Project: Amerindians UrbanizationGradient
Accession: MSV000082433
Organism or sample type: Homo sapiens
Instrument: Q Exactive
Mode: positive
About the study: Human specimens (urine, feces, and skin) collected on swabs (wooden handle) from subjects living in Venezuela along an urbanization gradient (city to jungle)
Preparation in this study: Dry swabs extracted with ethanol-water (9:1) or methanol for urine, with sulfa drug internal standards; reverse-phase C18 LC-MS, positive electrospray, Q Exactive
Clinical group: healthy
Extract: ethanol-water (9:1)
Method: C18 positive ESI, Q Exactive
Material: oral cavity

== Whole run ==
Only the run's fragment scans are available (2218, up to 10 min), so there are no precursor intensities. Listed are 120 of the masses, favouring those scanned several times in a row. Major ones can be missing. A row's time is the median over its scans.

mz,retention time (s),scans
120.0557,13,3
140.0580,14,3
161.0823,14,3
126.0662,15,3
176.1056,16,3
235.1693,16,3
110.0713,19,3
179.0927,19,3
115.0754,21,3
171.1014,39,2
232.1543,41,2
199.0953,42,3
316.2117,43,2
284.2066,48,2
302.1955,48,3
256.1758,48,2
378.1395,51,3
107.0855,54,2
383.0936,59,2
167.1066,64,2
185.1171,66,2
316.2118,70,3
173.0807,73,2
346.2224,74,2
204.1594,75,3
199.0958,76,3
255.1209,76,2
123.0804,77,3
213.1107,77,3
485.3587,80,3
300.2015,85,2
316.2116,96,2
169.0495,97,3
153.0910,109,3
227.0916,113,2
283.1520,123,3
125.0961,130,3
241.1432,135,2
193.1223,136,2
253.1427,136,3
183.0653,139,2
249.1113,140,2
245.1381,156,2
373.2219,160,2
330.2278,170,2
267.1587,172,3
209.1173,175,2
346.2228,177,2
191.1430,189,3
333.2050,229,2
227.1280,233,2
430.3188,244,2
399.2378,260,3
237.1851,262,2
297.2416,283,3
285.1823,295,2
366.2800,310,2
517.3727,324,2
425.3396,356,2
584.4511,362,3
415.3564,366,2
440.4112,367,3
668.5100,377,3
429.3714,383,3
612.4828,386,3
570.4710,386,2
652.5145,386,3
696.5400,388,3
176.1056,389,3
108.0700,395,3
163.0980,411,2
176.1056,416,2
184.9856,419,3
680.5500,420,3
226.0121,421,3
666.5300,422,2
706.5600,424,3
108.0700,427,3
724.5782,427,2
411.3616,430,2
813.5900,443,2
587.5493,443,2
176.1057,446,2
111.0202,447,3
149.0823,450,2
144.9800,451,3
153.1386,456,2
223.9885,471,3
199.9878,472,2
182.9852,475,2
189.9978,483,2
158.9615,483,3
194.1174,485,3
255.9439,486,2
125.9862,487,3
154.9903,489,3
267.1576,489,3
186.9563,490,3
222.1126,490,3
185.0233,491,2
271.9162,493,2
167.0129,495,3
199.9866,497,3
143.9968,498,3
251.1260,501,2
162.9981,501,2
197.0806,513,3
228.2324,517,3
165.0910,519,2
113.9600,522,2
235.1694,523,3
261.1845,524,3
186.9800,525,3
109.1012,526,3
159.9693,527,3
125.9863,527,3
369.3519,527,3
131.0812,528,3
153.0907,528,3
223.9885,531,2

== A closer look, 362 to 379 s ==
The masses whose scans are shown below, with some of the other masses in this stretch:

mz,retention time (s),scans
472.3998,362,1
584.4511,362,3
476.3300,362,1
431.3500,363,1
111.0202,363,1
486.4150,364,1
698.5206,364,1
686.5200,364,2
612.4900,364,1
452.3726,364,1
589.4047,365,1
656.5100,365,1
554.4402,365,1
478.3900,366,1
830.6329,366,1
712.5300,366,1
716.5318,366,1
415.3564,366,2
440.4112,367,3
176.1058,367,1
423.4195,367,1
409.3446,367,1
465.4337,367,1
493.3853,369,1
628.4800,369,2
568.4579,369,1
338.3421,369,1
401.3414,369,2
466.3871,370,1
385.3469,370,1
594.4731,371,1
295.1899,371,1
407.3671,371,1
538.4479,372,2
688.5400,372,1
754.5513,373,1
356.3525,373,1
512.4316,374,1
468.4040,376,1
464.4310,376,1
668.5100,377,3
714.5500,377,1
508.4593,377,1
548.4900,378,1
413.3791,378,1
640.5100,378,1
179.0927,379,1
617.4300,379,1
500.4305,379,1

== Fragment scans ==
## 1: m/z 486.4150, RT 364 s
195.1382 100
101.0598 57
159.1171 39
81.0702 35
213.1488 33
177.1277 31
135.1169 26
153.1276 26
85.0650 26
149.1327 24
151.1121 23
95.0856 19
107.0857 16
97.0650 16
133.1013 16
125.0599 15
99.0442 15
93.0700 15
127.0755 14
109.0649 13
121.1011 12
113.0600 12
Composition C28H56NO5+; not identified further.
Peak assignments:
81.0702 = C6H9+
85.0650 = C5H9O+
93.0700 = C7H9+
95.0856 = C7H11+
97.0650 = C6H9O+
99.0442 = C5H7O2+
101.0598 = C5H9O2+
107.0857 = C8H11+
109.0649 = C7H9O+
113.0600 = C6H9O2+
125.0599 = C7H9O2+
127.0755 = C7H11O2+
135.1169 = C10H15+
149.1327 = C11H17+
151.1121 = C10H15O+
153.1276 = C10H17O+
159.1171 = C12H15+
177.1277 = C12H17O+
195.1382 = C12H19O2+
213.1488 = C12H21O3+

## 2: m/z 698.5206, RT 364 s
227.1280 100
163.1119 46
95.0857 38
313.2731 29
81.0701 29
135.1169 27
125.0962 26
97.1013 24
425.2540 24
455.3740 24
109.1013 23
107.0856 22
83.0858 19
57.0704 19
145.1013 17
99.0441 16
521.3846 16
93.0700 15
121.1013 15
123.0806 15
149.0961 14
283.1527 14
Likely formula C39H68O9 ([M+NH4]+, ion C39H72NO9+).
Peak assignments:
57.0704 = C4H9+
81.0701 = C6H9+
83.0858 = C6H11+
93.0700 = C7H9+
95.0857 = C7H11+
97.1013 = C7H13+
99.0441 = C5H7O2+
107.0856 = C8H11+
109.1013 = C8H13+
135.1169 = C10H15+
145.1013 = C11H13+
149.0961 = C10H13O+
163.1119 = C11H15O+
227.1280 = C12H19O4+
283.1527 = C15H23O5+
313.2731 = C19H37O3+
425.2540 = C23H37O7+
455.3740 = C27H51O5+
521.3846 = C31H53O6+

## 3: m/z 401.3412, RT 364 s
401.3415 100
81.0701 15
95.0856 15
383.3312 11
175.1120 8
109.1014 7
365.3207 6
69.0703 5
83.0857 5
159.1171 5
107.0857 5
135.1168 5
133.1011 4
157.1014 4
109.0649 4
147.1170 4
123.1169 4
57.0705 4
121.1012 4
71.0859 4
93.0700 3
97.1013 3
Likely 7-Oxocholesterol, CC(C)CCCC(C)C1CCC2C3C(=O)C=C4CC(O)CCC4(C)C3CCC12C or a close isomer (C27H44O2, [M+H]+). Likely class: Steroids and steroid derivatives.
Peak assignments:
57.0705 = C4H9+
69.0703 = C5H9+
71.0859 = C5H11+
81.0701 = C6H9+
83.0857 = C6H11+
93.0700 = C7H9+
95.0856 = C7H11+
97.1013 = C7H13+
107.0857 = C8H11+
109.0649 = C7H9O+
109.1014 = C8H13+
123.1169 = C9H15+
135.1168 = C10H15+
147.1170 = C11H15+
157.1014 = C12H13+
159.1171 = C12H15+
175.1120 = C12H15O+
365.3207 = C27H41+
383.3312 = C27H43O+
401.3415 = precursor
Ranked candidates for C27H44O2 [M+H]+:
7-Oxocholesterol, CC(C)CCCC(C)C1CCC2C3C(=O)C=C4CC(O)CCC4(C)C3CCC12C (0.45)
CC(C)CCCC(C)C1CCC2C3C(=O)C4OC45CCCCC5(C)C3CCC12C (0.06)
7-Dehydrocholesterol 5,6-oxide, CC(C)CCCC(C)C1CCC2C3=CC4OC45CC(O)CCC5(C)C3CCC21C (0.04)
not listed (0.45)

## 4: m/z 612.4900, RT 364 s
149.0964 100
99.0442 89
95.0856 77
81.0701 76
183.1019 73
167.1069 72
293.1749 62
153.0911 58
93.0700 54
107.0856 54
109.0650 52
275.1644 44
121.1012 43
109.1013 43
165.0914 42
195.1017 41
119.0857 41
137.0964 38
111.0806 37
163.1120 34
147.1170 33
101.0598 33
Small ions: 163.1120 C11H15O+, 149.0964 C10H13O+, 147.1170 C11H15+, 137.0964 C9H13O+, 119.0857 C9H11+, 111.0806 C7H11O+, 109.1013 C8H13+, 109.0650 C7H9O+, 107.0856 C8H11+, 101.0598 C5H9O2+, 99.0442 C5H7O2+, 95.0856 C7H11+, 93.0700 C7H9+, 81.0701 C6H9+. No confident formula. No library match.

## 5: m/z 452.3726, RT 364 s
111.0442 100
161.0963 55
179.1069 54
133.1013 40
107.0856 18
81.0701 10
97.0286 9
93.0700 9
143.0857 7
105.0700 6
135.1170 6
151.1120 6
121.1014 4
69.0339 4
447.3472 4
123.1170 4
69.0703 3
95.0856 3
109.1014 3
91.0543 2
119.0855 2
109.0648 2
Ion formula probably C27H50NO4+.
Peak assignments:
69.0339 = C4H5O+
81.0701 = C6H9+
93.0700 = C7H9+
97.0286 = C5H5O2+
105.0700 = C8H9+
107.0856 = C8H11+
111.0442 = C6H7O2+
135.1170 = C10H15+
143.0857 = C11H11+
151.1120 = C10H15O+
161.0963 = C11H13O+
179.1069 = C11H15O2+

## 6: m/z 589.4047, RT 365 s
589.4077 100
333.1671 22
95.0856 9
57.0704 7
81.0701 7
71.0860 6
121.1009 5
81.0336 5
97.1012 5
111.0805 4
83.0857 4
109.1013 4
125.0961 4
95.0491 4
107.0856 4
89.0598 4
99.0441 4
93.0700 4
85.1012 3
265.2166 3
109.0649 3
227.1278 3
Ion formula probably C33H58NaO7+. This scan alone may not settle the call.
Peak assignments:
57.0704 = C4H9+
71.0860 = C5H11+
81.0336 = C5H5O+
81.0701 = C6H9+
83.0857 = C6H11+
85.1012 = C6H13+
93.0700 = C7H9+
95.0491 = C6H7O+
95.0856 = C7H11+
97.1012 = C7H13+
99.0441 = C5H7O2+
107.0856 = C8H11+
109.0649 = C7H9O+
109.1013 = C8H13+
111.0805 = C7H11O+
227.1278 = C12H19O4+
265.2166 = C17H29O2+
333.1671 = C17H26NaO5+
589.4077 = precursor

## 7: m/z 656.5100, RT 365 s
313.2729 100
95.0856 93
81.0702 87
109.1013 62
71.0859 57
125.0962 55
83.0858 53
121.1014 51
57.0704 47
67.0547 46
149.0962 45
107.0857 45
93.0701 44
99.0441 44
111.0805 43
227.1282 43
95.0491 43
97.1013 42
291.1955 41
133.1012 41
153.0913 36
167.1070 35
Likely formula C37H66O8 ([M+NH4]+, ion C37H70NO8+). Likely class: Fatty Acyls.
Peak assignments:
57.0704 = C4H9+
67.0547 = C5H7+
71.0859 = C5H11+
81.0702 = C6H9+
83.0858 = C6H11+
93.0701 = C7H9+
95.0491 = C6H7O+
95.0856 = C7H11+
97.1013 = C7H13+
99.0441 = C5H7O2+
107.0857 = C8H11+
109.1013 = C8H13+
111.0805 = C7H11O+
149.0962 = C10H13O+
153.0913 = C9H13O2+
167.1070 = C10H15O2+
227.1282 = C12H19O4+
291.1955 = C18H27O3+
313.2729 = C19H37O3+

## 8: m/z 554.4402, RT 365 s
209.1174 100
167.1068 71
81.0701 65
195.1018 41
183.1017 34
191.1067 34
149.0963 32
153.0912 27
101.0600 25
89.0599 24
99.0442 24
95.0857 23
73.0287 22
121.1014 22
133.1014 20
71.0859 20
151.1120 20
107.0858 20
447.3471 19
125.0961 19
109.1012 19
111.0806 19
Ion formula probably C32H60NO6+. Another ion of the same compound would help confirm this.
Peak assignments:
71.0859 = C5H11+
73.0287 = C3H5O2+
81.0701 = C6H9+
95.0857 = C7H11+
99.0442 = C5H7O2+
101.0600 = C5H9O2+
107.0858 = C8H11+
109.1012 = C8H13+
111.0806 = C7H11O+
149.0963 = C10H13O+
151.1120 = C10H15O+
153.0912 = C9H13O2+
167.1068 = C10H15O2+
183.1017 = C10H15O3+
191.1067 = C12H15O2+
195.1018 = C11H15O3+
209.1174 = C12H17O3+

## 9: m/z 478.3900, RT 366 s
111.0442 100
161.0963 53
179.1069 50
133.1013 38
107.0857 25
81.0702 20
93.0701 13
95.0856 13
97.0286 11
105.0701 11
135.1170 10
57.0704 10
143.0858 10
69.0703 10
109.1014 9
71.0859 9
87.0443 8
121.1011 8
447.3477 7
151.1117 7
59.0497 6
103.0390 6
Likely formula C29H48O4 ([M+NH4]+, ion C29H52NO4+).
Peak assignments:
57.0704 = C4H9+
59.0497 = C3H7O+
69.0703 = C5H9+
71.0859 = C5H11+
81.0702 = C6H9+
87.0443 = C4H7O2+
93.0701 = C7H9+
95.0856 = C7H11+
97.0286 = C5H5O2+
103.0390 = C4H7O3+
105.0701 = C8H9+
107.0857 = C8H11+
109.1014 = C8H13+
111.0442 = C6H7O2+
135.1170 = C10H15+
143.0858 = C11H11+
151.1117 = C10H15O+
161.0963 = C11H13O+
179.1069 = C11H15O2+
447.3477 = C28H47O4+

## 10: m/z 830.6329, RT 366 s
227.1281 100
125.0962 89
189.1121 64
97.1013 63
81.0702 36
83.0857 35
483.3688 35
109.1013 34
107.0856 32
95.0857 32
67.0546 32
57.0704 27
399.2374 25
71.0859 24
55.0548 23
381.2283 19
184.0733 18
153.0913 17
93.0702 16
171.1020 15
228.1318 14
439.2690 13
Likely formula C46H84O11 ([M+NH4]+, ion C46H88NO11+).
Peak assignments:
55.0548 = C4H7+
57.0704 = C4H9+
67.0546 = C5H7+
71.0859 = C5H11+
81.0702 = C6H9+
83.0857 = C6H11+
93.0702 = C7H9+
95.0857 = C7H11+
97.1013 = C7H13+
107.0856 = C8H11+
109.1013 = C8H13+
153.0913 = C9H13O2+
171.1020 = C9H15O3+
189.1121 = C9H17O4+
227.1281 = C12H19O4+
381.2283 = C21H33O6+
399.2374 = C21H35O7+
439.2690 = C24H39O7+
483.3688 = C28H51O6+

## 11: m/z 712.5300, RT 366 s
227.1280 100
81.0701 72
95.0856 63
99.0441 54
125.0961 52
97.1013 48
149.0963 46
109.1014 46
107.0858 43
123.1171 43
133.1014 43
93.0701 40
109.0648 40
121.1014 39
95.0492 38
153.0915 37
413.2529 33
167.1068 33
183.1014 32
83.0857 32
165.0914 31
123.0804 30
Small ions: 149.0963 C10H13O+, 123.1171 C9H15+, 109.1014 C8H13+, 107.0858 C8H11+, 99.0441 C5H7O2+, 97.1013 C7H13+, 95.0856 C7H11+, 95.0492 C6H7O+, 93.0701 C7H9+, 83.0857 C6H11+, 81.0701 C6H9+. Ranked ion formulas (unconfirmed): C47H70NO4+, score 0.41; C40H75NO7P+, score 0.18. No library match.

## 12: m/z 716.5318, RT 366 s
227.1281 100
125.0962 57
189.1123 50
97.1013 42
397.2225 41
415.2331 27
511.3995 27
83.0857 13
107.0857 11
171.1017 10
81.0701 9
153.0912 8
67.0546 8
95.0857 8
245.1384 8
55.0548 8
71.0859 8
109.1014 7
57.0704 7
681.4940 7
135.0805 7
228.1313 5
Ion formula probably C39H74NO10+.
Peak assignments:
55.0548 = C4H7+
57.0704 = C4H9+
67.0546 = C5H7+
71.0859 = C5H11+
81.0701 = C6H9+
83.0857 = C6H11+
95.0857 = C7H11+
97.1013 = C7H13+
107.0857 = C8H11+
109.1014 = C8H13+
153.0912 = C9H13O2+
171.1017 = C9H15O3+
189.1123 = C9H17O4+
227.1281 = C12H19O4+
245.1384 = C12H21O5+
415.2331 = C21H35O8+
511.3995 = C30H55O6+
681.4940 = C39H69O9+

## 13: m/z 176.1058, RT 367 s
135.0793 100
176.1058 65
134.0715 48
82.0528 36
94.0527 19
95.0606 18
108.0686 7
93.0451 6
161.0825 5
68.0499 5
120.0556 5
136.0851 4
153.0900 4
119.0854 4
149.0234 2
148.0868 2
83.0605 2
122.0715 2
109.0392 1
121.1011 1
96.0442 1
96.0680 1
No confident formula. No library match.

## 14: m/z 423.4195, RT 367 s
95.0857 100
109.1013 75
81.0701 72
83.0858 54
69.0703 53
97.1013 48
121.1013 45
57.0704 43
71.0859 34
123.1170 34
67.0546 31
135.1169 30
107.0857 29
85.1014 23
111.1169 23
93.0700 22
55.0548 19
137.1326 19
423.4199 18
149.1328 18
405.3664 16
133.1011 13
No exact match. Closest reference: FA 22:1 ([M+H]+ 339.3258), shifted by +84.0939 (+C6H12). That gives C28H54O2 ([M+H]+). Likely change: C6H12 more (longer chain). The formula is firmer than the structure.
Peak assignments:
55.0548 = C4H7+
57.0704 = C4H9+
67.0546 = C5H7+
69.0703 = C5H9+
71.0859 = C5H11+
81.0701 = C6H9+
83.0858 = C6H11+
85.1014 = C6H13+
93.0700 = C7H9+
95.0857 = C7H11+
97.1013 = C7H13+
107.0857 = C8H11+
109.1013 = C8H13+
111.1169 = C8H15+
123.1170 = C9H15+
135.1169 = C10H15+
137.1326 = C10H17+
149.1328 = C11H17+
423.4199 = precursor

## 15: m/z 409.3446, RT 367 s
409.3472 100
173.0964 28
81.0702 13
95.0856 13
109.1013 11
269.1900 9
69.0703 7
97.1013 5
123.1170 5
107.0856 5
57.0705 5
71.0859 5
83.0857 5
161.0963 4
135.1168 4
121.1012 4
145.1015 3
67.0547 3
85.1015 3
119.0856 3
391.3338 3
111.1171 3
Composition C29H45O+; not identified further. Likely class: Steroids and steroid derivatives.
Peak assignments:
57.0705 = C4H9+
67.0547 = C5H7+
69.0703 = C5H9+
71.0859 = C5H11+
81.0702 = C6H9+
83.0857 = C6H11+
85.1015 = C6H13+
95.0856 = C7H11+
97.1013 = C7H13+
107.0856 = C8H11+
109.1013 = C8H13+
111.1171 = C8H15+
119.0856 = C9H11+
123.1170 = C9H15+
135.1168 = C10H15+
145.1015 = C11H13+
161.0963 = C11H13O+
173.0964 = C12H13O+
269.1900 = C19H25O+
409.3472 = precursor

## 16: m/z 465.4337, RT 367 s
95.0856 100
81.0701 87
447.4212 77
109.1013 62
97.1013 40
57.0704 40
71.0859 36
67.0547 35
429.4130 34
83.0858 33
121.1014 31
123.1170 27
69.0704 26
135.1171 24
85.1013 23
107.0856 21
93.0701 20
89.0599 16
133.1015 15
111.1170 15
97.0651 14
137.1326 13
Mass differences fit 2 H2O to 429.4130. Small ions: 137.1326 C10H17+, 135.1171 C10H15+, 123.1170 C9H15+, 111.1170 C8H15+, 109.1013 C8H13+, 107.0856 C8H11+, 97.1013 C7H13+, 97.0651 C6H9O+, 95.0856 C7H11+, 93.0701 C7H9+, 89.0599 C4H9O2+, 85.1013 C6H13+, 83.0858 C6H11+, 81.0701 C6H9+, 71.0859 C5H11+, 69.0704 C5H9+, 67.0547 C5H7+, 57.0704 C4H9+. Commonly read as 89.0599 (polyethylene glycol unit), though other structures fit. No confident formula. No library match.

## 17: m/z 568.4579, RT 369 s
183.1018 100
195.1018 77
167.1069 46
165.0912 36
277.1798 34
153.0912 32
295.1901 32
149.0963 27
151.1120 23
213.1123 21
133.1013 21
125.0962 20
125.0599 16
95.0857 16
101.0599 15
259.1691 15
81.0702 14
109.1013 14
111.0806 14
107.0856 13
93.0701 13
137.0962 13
Likely formula C33H58O6 ([M+NH4]+, ion C33H62NO6+).
Peak assignments:
81.0702 = C6H9+
93.0701 = C7H9+
95.0857 = C7H11+
101.0599 = C5H9O2+
107.0856 = C8H11+
109.1013 = C8H13+
111.0806 = C7H11O+
125.0599 = C7H9O2+
137.0962 = C9H13O+
149.0963 = C10H13O+
151.1120 = C10H15O+
153.0912 = C9H13O2+
165.0912 = C10H13O2+
167.1069 = C10H15O2+
183.1018 = C10H15O3+
195.1018 = C11H15O3+
213.1123 = C11H17O4+
259.1691 = C17H23O2+
277.1798 = C17H25O3+
295.1901 = C17H27O4+

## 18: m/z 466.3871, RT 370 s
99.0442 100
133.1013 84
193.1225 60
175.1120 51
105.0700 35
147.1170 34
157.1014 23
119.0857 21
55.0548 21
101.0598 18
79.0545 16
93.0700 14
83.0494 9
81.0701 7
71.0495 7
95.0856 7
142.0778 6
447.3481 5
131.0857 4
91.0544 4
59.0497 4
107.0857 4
Likely formula C28H48O4 ([M+NH4]+, ion C28H52NO4+).
Peak assignments:
55.0548 = C4H7+
59.0497 = C3H7O+
71.0495 = C4H7O+
79.0545 = C6H7+
81.0701 = C6H9+
83.0494 = C5H7O+
91.0544 = C7H7+
93.0700 = C7H9+
95.0856 = C7H11+
99.0442 = C5H7O2+
101.0598 = C5H9O2+
105.0700 = C8H9+
119.0857 = C9H11+
131.0857 = C10H11+
147.1170 = C11H15+
157.1014 = C12H13+
175.1120 = C12H15O+
193.1225 = C12H17O2+

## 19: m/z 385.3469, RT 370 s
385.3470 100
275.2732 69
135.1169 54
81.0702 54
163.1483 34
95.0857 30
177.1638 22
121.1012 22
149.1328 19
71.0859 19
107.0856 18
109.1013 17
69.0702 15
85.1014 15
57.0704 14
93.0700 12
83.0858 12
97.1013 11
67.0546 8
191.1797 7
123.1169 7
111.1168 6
Composition C27H45O+; not identified further.
Peak assignments:
57.0704 = C4H9+
67.0546 = C5H7+
69.0702 = C5H9+
71.0859 = C5H11+
81.0702 = C6H9+
83.0858 = C6H11+
85.1014 = C6H13+
93.0700 = C7H9+
95.0857 = C7H11+
97.1013 = C7H13+
107.0856 = C8H11+
109.1013 = C8H13+
111.1168 = C8H15+
123.1169 = C9H15+
135.1169 = C10H15+
149.1328 = C11H17+
163.1483 = C12H19+
177.1638 = C13H21+
191.1797 = C14H23+
275.2732 = C20H35+
385.3470 = precursor

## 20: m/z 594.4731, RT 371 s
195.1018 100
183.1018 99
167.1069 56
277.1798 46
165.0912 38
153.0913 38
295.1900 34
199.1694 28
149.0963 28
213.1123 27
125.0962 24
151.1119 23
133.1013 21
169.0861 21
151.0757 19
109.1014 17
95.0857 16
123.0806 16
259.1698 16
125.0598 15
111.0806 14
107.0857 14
Likely formula C35H60O6 ([M+NH4]+, ion C35H64NO6+).
Peak assignments:
95.0857 = C7H11+
107.0857 = C8H11+
109.1014 = C8H13+
111.0806 = C7H11O+
125.0598 = C7H9O2+
149.0963 = C10H13O+
151.0757 = C9H11O2+
151.1119 = C10H15O+
153.0913 = C9H13O2+
165.0912 = C10H13O2+
167.1069 = C10H15O2+
169.0861 = C9H13O3+
183.1018 = C10H15O3+
195.1018 = C11H15O3+
199.1694 = C12H23O2+
213.1123 = C11H17O4+
259.1698 = C17H23O2+
277.1798 = C17H25O3+
295.1900 = C17H27O4+

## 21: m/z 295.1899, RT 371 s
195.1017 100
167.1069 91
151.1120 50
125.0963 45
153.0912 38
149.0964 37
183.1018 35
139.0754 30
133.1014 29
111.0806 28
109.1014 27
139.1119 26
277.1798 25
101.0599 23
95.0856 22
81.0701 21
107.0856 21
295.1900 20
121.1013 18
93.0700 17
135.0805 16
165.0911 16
Composition C17H27O4+; not identified further.
Peak assignments:
81.0701 = C6H9+
93.0700 = C7H9+
95.0856 = C7H11+
101.0599 = C5H9O2+
107.0856 = C8H11+
109.1014 = C8H13+
111.0806 = C7H11O+
139.0754 = C8H11O2+
139.1119 = C9H15O+
149.0964 = C10H13O+
151.1120 = C10H15O+
153.0912 = C9H13O2+
165.0911 = C10H13O2+
167.1069 = C10H15O2+
183.1018 = C10H15O3+
195.1017 = C11H15O3+
277.1798 = C17H25O3+
295.1900 = precursor

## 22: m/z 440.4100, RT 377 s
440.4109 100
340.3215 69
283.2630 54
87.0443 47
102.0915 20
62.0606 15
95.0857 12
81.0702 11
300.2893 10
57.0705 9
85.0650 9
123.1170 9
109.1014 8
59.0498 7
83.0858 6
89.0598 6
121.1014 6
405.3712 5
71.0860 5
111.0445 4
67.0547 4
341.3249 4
Likely formula C27H53NO3 ([M+H]+, ion C27H54NO3+).
Peak assignments:
57.0705 = C4H9+
59.0498 = C3H7O+
62.0606 = C2H8NO+
67.0547 = C5H7+
71.0860 = C5H11+
81.0702 = C6H9+
83.0858 = C6H11+
85.0650 = C5H9O+
87.0443 = C4H7O2+
95.0857 = C7H11+
102.0915 = C5H12NO+
109.1014 = C8H13+
111.0445 = C6H7O2+
123.1170 = C9H15+
283.2630 = C18H35O2+
300.2893 = C18H38NO2+
340.3215 = C21H42NO2+
405.3712 = C27H49O2+
440.4109 = precursor
Ranked candidates for C27H53NO3 [M+H]+:
CCCCCCCCCCCCCCCC(=O)OCCN1C(C)(C)CC(O)CC1(C)C (in silico) (0.20)
not listed (0.80)

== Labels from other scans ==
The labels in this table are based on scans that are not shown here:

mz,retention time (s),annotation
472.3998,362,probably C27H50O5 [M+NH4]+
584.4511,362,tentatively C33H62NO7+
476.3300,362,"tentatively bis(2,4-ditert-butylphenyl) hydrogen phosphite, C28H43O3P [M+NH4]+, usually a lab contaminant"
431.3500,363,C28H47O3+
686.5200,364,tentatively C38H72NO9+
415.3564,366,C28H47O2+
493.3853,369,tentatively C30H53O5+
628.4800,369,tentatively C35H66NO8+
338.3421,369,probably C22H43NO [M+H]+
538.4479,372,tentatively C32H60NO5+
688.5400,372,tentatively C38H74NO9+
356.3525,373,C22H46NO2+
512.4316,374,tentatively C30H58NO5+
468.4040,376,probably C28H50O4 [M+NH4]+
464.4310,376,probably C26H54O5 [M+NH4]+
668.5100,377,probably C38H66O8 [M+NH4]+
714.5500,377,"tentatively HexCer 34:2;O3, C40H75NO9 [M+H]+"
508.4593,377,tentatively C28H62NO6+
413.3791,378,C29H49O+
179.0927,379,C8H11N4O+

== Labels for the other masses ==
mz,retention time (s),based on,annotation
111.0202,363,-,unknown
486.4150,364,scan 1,C28H56NO5+
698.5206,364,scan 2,probably C39H68O9 [M+NH4]+
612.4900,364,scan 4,unknown
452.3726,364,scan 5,tentatively C27H50NO4+
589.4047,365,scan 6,tentatively C33H58NaO7+
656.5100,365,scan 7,probably C37H66O8 [M+NH4]+
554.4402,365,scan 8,tentatively C32H60NO6+
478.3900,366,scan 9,probably C29H48O4 [M+NH4]+
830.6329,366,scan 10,probably C46H84O11 [M+NH4]+
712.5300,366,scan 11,unknown
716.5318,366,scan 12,tentatively C39H74NO10+
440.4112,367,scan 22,probably C27H53NO3 [M+H]+
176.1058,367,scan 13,unknown
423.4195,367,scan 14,probably C28H54O2 [M+H]+
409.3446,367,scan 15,C29H45O+
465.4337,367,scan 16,unknown
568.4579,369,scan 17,probably C33H58O6 [M+NH4]+
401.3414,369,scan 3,"likely 7-Oxocholesterol or an isomer, C27H44O2 [M+H]+"
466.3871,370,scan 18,probably C28H48O4 [M+NH4]+
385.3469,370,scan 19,C27H45O+
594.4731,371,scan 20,probably C35H60O6 [M+NH4]+
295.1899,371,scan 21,C17H27O4+
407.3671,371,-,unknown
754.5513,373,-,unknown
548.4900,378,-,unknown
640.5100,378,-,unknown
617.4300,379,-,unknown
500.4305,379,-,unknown